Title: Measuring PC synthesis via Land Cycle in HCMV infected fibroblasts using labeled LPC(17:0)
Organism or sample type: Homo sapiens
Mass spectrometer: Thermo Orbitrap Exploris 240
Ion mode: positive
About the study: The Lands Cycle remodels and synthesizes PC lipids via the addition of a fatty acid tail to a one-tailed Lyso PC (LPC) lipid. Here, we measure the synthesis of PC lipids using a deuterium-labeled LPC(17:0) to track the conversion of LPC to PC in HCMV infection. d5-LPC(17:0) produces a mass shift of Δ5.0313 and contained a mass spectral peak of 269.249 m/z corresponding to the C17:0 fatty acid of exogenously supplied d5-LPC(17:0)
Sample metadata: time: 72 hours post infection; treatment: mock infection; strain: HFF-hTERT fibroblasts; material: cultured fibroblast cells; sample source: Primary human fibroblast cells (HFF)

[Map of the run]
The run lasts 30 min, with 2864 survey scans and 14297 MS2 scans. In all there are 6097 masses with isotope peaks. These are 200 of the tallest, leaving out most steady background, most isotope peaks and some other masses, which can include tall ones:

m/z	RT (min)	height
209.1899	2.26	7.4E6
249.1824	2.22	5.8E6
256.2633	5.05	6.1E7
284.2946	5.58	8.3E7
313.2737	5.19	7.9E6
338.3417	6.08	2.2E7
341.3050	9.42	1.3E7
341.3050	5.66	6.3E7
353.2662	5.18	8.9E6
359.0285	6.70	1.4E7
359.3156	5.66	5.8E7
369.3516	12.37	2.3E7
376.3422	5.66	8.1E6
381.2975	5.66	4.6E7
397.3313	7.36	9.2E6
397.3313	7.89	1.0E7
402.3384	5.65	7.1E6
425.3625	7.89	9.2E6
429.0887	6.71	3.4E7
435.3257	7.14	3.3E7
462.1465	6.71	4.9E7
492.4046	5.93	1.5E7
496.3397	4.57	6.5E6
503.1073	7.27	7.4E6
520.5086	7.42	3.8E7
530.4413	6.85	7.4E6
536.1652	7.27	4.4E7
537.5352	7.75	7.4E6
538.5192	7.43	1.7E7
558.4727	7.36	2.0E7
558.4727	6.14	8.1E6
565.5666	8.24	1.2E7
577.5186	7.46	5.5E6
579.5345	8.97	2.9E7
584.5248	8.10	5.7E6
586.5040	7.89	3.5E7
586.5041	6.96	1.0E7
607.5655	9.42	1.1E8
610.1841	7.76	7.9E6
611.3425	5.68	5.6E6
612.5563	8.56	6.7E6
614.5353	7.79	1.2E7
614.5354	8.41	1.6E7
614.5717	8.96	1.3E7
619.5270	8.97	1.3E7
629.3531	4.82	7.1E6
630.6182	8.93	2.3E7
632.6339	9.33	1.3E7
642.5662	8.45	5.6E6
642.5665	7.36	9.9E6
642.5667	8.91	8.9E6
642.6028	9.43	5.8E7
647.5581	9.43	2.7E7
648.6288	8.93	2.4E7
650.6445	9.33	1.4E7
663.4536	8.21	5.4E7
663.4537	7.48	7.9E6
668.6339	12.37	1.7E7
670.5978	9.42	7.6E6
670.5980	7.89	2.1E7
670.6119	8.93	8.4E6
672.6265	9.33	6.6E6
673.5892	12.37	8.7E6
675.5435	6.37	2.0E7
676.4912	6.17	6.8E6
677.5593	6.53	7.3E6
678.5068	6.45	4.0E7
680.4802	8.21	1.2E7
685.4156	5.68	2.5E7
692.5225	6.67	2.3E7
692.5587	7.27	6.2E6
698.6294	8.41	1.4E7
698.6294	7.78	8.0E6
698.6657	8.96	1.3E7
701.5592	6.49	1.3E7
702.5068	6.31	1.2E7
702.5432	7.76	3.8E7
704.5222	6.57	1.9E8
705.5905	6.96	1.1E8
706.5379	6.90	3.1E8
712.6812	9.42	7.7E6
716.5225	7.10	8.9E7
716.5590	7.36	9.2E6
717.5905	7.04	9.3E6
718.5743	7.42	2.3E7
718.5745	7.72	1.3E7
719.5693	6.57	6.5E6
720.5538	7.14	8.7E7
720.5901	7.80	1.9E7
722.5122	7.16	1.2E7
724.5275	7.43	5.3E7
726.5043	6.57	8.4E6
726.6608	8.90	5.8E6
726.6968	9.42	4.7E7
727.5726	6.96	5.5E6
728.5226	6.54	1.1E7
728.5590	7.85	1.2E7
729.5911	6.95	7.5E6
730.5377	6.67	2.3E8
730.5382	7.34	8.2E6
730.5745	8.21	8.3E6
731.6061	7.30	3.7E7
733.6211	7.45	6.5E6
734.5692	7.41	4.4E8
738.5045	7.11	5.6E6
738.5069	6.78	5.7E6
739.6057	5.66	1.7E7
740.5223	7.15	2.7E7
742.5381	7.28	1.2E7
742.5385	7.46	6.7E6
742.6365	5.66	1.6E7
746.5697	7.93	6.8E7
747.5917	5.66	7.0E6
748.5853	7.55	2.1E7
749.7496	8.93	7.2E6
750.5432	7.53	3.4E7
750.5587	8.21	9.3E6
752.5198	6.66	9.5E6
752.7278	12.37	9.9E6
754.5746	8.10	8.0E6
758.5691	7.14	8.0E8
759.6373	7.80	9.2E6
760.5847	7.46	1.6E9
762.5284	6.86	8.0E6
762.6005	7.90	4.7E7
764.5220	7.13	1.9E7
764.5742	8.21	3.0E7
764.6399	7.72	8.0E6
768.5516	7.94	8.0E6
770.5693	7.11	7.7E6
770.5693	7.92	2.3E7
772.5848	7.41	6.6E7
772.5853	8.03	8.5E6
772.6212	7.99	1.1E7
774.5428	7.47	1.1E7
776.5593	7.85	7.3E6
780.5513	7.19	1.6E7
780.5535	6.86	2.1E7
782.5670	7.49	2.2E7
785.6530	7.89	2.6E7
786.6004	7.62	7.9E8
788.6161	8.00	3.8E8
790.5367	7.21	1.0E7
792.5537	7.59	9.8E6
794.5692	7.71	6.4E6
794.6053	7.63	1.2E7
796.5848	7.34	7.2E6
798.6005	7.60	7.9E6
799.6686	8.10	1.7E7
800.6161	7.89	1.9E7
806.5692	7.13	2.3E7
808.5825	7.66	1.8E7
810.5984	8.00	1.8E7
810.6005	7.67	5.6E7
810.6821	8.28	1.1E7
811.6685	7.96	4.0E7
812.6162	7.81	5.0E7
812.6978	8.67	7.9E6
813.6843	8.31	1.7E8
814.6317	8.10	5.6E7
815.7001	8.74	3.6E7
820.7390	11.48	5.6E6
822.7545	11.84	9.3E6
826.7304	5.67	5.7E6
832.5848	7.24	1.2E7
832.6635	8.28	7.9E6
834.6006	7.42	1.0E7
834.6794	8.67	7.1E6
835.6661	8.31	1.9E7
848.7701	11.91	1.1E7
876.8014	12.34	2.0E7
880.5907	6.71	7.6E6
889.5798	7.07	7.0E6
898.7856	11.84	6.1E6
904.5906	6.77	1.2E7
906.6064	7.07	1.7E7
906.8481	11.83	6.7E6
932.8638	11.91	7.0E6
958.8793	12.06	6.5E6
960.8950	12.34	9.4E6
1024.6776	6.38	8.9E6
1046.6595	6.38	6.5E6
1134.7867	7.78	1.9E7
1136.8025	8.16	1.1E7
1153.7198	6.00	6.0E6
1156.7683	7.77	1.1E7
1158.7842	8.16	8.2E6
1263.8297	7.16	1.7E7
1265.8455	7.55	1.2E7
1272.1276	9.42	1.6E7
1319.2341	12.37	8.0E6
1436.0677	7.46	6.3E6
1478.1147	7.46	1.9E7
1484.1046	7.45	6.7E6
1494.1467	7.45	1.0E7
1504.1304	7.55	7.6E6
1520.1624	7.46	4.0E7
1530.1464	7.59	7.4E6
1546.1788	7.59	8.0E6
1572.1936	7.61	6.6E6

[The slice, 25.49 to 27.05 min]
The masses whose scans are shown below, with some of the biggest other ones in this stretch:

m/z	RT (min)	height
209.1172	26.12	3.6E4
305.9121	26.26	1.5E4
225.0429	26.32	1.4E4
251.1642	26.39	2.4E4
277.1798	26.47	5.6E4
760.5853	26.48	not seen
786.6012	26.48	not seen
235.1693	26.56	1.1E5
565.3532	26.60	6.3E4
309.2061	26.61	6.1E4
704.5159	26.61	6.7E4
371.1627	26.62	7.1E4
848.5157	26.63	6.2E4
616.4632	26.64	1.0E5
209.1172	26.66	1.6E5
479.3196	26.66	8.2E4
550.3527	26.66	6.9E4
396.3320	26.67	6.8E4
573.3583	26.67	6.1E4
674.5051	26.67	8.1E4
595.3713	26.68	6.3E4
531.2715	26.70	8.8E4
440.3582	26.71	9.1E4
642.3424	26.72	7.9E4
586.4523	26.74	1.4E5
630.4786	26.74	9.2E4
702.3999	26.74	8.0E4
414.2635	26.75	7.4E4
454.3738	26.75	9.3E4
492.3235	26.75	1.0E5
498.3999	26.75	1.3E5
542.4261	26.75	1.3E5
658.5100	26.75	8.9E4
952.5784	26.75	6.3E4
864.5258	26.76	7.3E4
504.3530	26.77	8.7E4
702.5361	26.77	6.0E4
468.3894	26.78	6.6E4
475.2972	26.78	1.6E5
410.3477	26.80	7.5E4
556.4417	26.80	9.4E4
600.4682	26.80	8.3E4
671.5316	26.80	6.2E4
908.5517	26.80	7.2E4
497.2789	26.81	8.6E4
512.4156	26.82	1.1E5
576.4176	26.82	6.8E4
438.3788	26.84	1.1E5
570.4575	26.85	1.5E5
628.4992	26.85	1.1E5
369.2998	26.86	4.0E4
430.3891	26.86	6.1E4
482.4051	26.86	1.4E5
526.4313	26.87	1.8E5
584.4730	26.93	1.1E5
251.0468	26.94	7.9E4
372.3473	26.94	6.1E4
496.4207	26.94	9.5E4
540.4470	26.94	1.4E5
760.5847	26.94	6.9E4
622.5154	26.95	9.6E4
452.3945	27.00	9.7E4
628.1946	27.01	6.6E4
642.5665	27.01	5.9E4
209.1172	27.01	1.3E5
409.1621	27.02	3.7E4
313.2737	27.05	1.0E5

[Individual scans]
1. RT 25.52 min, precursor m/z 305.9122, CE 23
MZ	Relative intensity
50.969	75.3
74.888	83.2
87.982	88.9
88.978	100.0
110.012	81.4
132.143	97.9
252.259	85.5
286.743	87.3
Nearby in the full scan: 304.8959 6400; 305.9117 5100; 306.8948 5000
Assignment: Reads as inorganic or metal-containing ion.

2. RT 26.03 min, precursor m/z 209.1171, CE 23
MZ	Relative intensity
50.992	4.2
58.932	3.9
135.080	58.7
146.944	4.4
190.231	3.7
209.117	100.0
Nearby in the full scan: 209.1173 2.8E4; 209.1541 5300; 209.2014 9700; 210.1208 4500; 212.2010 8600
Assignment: Composition C12H17O3+; not identified further.
Peak assignments: 135.080: C9H11O+ (loss of C3H6O2) | 209.117: C12H17O3+ (precursor)

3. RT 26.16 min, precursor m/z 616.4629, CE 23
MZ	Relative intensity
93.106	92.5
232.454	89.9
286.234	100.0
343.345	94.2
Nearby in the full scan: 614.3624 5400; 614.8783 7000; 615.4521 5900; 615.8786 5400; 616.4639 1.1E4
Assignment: Ion formula probably C30H66NO11+. This scan alone may not settle the call. Much of the strong signal is not assigned to this ion.

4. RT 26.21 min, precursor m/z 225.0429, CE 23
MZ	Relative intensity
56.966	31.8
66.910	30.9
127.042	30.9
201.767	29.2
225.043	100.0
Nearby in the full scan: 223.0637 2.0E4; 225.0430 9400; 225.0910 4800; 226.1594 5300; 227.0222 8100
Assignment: Reads as inorganic or metal-containing ion.

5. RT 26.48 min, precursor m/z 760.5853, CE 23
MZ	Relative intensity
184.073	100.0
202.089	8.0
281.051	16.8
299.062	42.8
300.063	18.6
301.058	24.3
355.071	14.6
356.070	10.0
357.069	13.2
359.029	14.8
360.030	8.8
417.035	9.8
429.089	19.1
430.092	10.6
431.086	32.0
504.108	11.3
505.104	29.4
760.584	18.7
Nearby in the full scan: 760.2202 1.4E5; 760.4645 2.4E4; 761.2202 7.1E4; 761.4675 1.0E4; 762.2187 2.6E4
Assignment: Lipid: PC 34:1 (C42H82NO8P, [M+H]+). Only the total of carbons and double bonds is known.
Peak assignments: 184.073: C5H15NO4P+ | 760.584: C42H83NO8P+ (precursor)

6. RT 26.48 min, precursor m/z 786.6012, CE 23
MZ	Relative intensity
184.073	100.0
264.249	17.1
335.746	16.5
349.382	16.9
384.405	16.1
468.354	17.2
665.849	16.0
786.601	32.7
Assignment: phosphatidylcholine; PC 36:2; C44H84NO8P; [M+H]+.
Peak assignments: 184.073: C5H15NO4P+ | 349.382: C25H49+ | 786.601: C44H85NO8P+ (precursor)

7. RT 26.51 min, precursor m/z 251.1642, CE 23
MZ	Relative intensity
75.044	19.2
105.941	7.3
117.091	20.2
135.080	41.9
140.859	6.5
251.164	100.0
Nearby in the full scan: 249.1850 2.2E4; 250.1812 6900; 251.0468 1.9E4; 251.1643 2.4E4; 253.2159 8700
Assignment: Composition C15H23O3+; not identified further.
Peak assignments: 75.044: C3H7O2+ | 117.091: C6H13O2+ | 135.080: C9H11O+ | 251.164: C15H23O3+ (precursor)

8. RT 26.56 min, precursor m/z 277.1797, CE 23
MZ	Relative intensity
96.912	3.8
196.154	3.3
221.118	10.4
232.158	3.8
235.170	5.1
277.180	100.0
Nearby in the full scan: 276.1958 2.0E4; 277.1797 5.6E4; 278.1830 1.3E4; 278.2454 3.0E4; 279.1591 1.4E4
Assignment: Composition C17H25O3+; not identified further.
Peak assignments: 221.118: C13H17O3+ (loss of C4H8) | 235.170: C15H23O2+ (loss of C2H2O) | 277.180: C17H25O3+ (precursor)

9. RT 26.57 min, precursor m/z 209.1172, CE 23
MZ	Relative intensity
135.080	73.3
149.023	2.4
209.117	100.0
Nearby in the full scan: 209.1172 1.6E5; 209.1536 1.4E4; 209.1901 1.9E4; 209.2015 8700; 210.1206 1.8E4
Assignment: Composition C12H17O3+; not identified further.
Peak assignments: 135.080: C9H11O+ (loss of C3H6O2) | 209.117: C12H17O3+ (precursor)

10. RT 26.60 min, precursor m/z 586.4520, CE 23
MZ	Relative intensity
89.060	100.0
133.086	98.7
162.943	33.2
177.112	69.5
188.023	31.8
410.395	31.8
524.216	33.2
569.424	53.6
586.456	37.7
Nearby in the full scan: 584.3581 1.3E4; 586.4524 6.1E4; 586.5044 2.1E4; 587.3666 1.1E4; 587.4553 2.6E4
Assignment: C29H64NO10+; most likely C29H60O10 as [M+NH4]+. No structure assigned. Class: Organooxygen compounds.
Peak assignments: 89.060: C4H9O2+ | 133.086: C6H13O3+ | 177.112: C8H17O4+ | 569.424: C29H61O10+ (loss of NH3) | 586.456: C29H64NO10+ (precursor)
Chance of each structure for C29H60O10 [M+NH4]+: CCCCCCCCCCCOCCOCCOCCOCCOCCOCCOCCOCCOCCO 0.45 | not listed 0.55

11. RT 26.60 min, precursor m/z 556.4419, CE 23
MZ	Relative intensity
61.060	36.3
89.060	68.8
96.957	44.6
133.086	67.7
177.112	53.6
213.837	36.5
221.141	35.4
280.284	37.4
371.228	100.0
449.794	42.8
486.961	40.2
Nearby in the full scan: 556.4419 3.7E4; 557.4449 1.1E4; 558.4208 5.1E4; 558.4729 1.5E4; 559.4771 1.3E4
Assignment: Composition C28H62NO9+; not identified further. Class: Organooxygen compounds.
Peak assignments: 89.060: C4H9O2+ | 133.086: C6H13O3+ | 177.112: C8H17O4+ | 221.141: C13H19NO2+• | 371.228: C16H35O9+

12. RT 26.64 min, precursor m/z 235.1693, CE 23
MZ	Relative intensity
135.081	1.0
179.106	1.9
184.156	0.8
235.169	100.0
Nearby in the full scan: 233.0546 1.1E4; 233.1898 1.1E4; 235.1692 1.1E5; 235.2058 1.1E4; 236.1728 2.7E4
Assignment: Composition C15H23O2+; not identified further.
Peak assignments: 135.081: C9H11O+ | 179.106: C11H15O2+ (loss of C4H8) | 235.169: C15H23O2+ (precursor)

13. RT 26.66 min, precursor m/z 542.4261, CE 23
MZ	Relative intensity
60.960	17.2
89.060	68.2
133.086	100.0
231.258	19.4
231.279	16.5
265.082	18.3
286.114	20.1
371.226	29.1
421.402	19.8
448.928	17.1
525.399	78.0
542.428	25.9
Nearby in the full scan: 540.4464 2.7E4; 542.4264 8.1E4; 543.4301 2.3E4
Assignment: C27H60NO9+; most likely C27H56O9 as [M+NH4]+. No structure assigned. Class: Organooxygen compounds.
Peak assignments: 89.060: C4H9O2+ | 133.086: C6H13O3+ | 371.226: C16H35O9+ | 525.399: C27H57O9+ (loss of NH3) | 542.428: C27H60NO9+ (precursor)
Chance of each structure for C27H56O9 [M+NH4]+: CCCCCCCCCCCOCCOCCOCCOCCOCCOCCOCCOCCO 0.29 | not listed 0.71

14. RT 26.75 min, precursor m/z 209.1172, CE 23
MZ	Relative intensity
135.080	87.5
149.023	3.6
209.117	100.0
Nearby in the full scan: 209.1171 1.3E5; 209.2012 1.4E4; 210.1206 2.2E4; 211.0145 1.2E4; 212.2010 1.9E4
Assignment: Composition C12H17O3+; not identified further.
Peak assignments: 135.080: C9H11O+ (loss of C3H6O2) | 209.117: C12H17O3+ (precursor)

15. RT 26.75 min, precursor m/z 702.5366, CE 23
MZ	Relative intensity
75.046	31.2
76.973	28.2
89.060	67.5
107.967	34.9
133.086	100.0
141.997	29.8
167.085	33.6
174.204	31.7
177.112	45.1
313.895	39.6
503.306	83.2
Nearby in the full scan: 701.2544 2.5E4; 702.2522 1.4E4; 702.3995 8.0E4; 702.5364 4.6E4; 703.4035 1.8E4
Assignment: C35H76NO12+; most likely C35H72O12 as [M+NH4]+. No structure assigned. This scan alone may not settle the call. The spectrum may be mixed.
Peak assignments: 89.060: C4H9O2+ | 133.086: C6H13O3+ | 167.085: C13H11+ | 177.112: C8H17O4+ | 503.306: C22H47O12+

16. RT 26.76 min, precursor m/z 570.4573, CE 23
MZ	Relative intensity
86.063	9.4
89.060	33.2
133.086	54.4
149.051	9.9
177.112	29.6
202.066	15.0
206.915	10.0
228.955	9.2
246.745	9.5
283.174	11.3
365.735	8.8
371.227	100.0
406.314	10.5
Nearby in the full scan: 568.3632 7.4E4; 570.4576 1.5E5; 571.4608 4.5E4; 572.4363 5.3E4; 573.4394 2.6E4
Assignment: C29H64NO9+; most likely C29H60O9 as [M+NH4]+. No structure assigned.
Peak assignments: 89.060: C4H9O2+ | 133.086: C6H13O3+ | 177.112: C8H17O4+ | 283.174: C12H27O7+ | 371.227: C16H35O9+
Chance of each structure for C29H60O9 [M+NH4]+: CCCCCCCCCCCC(C)OCCOCCOCCOCCOCCOCCOCCOCCO 0.23 | CCCCCCCCCCCCCOCCOCCOCCOCCOCCOCCOCCOCCO 0.06 | CCCCCCC(CCCCCC)OCCOCCOCCOCCOCCOCCOCCOCCO (in silico) 0.03 | not listed 0.68

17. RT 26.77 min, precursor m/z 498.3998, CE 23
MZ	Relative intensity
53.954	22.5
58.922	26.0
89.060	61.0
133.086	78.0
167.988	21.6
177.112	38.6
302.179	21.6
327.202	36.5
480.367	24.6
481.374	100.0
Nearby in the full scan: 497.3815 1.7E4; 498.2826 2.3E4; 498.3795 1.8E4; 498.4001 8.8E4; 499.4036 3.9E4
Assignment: C25H56NO8+; most likely C25H52O8 as [M+NH4]+. No structure assigned. Class: Organooxygen compounds.
Peak assignments: 89.060: C4H9O2+ | 133.086: C6H13O3+ | 177.112: C8H17O4+ | 327.202: C14H31O8+ | 481.374: C25H53O8+ (loss of NH3)
Chance of each structure for C25H52O8 [M+NH4]+: CCCCCCCCCCCOCCOCCOCCOCCOCCOCCOCCO 0.51 | not listed 0.49

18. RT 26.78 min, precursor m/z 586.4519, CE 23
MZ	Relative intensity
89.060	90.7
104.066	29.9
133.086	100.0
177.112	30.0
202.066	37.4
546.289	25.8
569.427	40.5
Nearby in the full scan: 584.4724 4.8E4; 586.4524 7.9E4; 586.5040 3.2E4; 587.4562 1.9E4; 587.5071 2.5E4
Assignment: C29H64NO10+; most likely C29H60O10 as [M+NH4]+. No structure assigned. Class: Organooxygen compounds.
Peak assignments: 89.060: C4H9O2+ | 133.086: C6H13O3+ | 177.112: C8H17O4+ | 569.427: C29H61O10+ (loss of NH3)
Chance of each structure for C29H60O10 [M+NH4]+: CCCCCCCCCCCOCCOCCOCCOCCOCCOCCOCCOCCOCCO 0.45 | not listed 0.55

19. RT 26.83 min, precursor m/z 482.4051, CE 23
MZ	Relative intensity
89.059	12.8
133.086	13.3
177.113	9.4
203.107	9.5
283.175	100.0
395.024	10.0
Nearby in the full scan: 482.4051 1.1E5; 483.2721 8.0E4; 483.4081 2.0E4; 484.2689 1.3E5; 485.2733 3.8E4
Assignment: C25H56NO7+; most likely C25H52O7 as [M+NH4]+. No structure assigned. Class: Organooxygen compounds.
Peak assignments: 283.175: C12H27O7+
Chance of each structure for C25H52O7 [M+NH4]+: CCCCCCCCCCCCCOCCOCCOCCOCCOCCOCCO 0.19 | CCCCCCCCCCCC(C)OCCOCCOCCOCCOCCOCCO (in silico) 0.10 | not listed 0.71

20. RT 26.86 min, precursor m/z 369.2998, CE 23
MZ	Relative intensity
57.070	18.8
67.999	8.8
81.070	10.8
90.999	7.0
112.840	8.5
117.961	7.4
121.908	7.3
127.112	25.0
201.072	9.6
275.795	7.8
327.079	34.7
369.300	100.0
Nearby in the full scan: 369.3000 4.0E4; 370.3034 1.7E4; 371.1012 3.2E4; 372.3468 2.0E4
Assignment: Composition C22H41O4+; not identified further. This scan alone may not settle the call.

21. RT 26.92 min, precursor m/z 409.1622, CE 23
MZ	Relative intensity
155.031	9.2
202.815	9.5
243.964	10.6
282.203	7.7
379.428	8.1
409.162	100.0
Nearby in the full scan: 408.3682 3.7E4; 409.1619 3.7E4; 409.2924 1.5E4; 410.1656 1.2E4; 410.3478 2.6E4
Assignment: Ion formula probably C22H26NaO6+. Another ion of the same compound would help confirm this.

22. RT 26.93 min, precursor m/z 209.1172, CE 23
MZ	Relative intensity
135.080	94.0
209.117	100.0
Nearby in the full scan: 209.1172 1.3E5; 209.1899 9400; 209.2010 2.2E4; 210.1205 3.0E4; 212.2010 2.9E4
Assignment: Composition C12H17O3+; not identified further.
Peak assignments: 135.080: C9H11O+ (loss of C3H6O2) | 209.117: C12H17O3+ (precursor)

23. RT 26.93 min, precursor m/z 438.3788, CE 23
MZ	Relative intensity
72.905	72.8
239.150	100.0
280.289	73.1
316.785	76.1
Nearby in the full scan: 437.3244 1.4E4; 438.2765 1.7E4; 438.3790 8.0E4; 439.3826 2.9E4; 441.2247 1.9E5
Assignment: Ion formula probably C23H52NO6+. Much of the strong signal is not assigned to this ion.

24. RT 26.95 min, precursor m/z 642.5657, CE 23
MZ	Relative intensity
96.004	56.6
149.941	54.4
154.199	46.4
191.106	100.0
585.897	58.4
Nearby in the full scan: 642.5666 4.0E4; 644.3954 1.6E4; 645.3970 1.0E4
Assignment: Ion formula probably C38H76NO6+. This scan alone may not settle the call. Much of the strong signal is not assigned to this ion.

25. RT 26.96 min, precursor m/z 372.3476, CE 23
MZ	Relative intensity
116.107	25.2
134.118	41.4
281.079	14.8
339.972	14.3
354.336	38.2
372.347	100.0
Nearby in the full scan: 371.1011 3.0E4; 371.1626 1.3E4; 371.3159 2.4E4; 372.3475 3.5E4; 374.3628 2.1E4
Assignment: Composition C22H46NO3+; not identified further. Class: Fatty Acyls.
Peak assignments: 116.107: C6H14NO+ | 134.118: C6H16NO2+ | 354.336: C22H44NO2+ (loss of H2O) | 372.347: C22H46NO3+ (precursor)
Chance of each structure for C22H45NO3 [M+H]+: N,N-bis(2-hydroxypropyl)hexadecanamide, CCCCCCCCCCCCCCCC(=O)N(CC(C)O)CC(C)O 0.14 | N-(3,3-dihydroxypropyl)-N-propylhexadecanamide, CCCCCCCCCCCCCCCC(=O)N(CCC)CCC(O)O 0.04 | N,N-bis(3-hydroxypropyl)hexadecanamide, CCCCCCCCCCCCCCCC(=O)N(CCCO)CCCO 0.03 | not listed 0.79

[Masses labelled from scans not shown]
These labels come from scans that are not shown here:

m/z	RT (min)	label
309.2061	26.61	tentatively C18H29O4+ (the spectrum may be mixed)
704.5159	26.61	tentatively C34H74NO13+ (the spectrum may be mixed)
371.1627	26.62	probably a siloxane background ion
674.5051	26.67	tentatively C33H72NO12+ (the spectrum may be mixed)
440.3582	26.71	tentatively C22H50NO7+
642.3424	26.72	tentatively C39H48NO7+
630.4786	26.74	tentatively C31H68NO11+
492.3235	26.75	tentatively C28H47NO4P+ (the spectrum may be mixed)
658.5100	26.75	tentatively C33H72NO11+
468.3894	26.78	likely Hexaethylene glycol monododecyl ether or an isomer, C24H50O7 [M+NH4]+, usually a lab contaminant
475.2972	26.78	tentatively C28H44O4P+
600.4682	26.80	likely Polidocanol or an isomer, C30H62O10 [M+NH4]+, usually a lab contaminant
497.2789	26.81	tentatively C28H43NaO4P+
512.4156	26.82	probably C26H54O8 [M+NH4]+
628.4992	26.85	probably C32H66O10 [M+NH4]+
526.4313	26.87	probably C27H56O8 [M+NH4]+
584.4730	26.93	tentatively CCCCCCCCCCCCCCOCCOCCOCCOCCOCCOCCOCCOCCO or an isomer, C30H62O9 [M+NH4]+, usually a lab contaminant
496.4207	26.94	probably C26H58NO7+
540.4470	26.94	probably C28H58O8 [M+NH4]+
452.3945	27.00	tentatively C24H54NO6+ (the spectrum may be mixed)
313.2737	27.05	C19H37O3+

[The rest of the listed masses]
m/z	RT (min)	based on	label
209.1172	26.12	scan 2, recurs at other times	C12H17O3+ (perhaps background, or a peak's tail)
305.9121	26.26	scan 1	probably an inorganic or metal-containing ion
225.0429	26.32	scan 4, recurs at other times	probably an inorganic or metal-containing ion (perhaps background, or a peak's tail)
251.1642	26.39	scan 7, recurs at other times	C15H23O3+ (perhaps background, or a peak's tail)
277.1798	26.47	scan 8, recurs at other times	C17H25O3+ (perhaps background, or a peak's tail)
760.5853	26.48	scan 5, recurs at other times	PC 34:1, C42H82NO8P [M+H]+ (not in the survey scan, so doubtful) (perhaps background, or a peak's tail)
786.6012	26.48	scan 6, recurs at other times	PC 36:2, C44H84NO8P [M+H]+ (not in the survey scan, so doubtful) (perhaps background, or a peak's tail)
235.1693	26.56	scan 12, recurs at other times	C15H23O2+ (perhaps background, or a peak's tail)
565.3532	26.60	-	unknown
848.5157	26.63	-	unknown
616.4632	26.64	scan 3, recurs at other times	tentatively C30H66NO11+ (the spectrum may be mixed) (perhaps background, or a peak's tail)
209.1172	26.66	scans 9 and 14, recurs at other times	C12H17O3+ (perhaps background, or a peak's tail)
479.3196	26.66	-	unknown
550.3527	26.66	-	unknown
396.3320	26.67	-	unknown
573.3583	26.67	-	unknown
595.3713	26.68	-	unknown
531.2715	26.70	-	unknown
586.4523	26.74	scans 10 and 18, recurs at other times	probably C29H60O10 [M+NH4]+ (perhaps background, or a peak's tail)
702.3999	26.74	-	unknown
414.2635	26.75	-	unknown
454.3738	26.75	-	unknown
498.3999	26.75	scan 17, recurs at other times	probably C25H52O8 [M+NH4]+ (perhaps background, or a peak's tail)
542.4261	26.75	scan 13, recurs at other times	probably C27H56O9 [M+NH4]+ (perhaps background, or a peak's tail)
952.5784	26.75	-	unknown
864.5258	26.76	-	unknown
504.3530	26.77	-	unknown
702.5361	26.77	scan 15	probably C35H72O12 [M+NH4]+ (the spectrum may be mixed)
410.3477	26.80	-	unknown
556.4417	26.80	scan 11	C28H62NO9+
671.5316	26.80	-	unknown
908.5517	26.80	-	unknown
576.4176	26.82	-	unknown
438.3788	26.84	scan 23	tentatively C23H52NO6+ (the spectrum may be mixed)
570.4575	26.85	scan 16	probably C29H60O9 [M+NH4]+
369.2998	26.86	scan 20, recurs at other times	probably C22H41O4+ (perhaps background, or a peak's tail)
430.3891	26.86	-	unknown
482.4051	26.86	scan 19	probably C25H52O7 [M+NH4]+
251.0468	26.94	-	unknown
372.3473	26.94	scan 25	C22H46NO3+
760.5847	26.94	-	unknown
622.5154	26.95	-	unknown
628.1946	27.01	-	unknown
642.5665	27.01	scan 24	tentatively C38H76NO6+ (the spectrum may be mixed)
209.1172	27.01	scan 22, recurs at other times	C12H17O3+ (perhaps background, or a peak's tail)
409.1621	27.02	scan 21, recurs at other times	tentatively C22H26NaO6+ (perhaps background, or a peak's tail)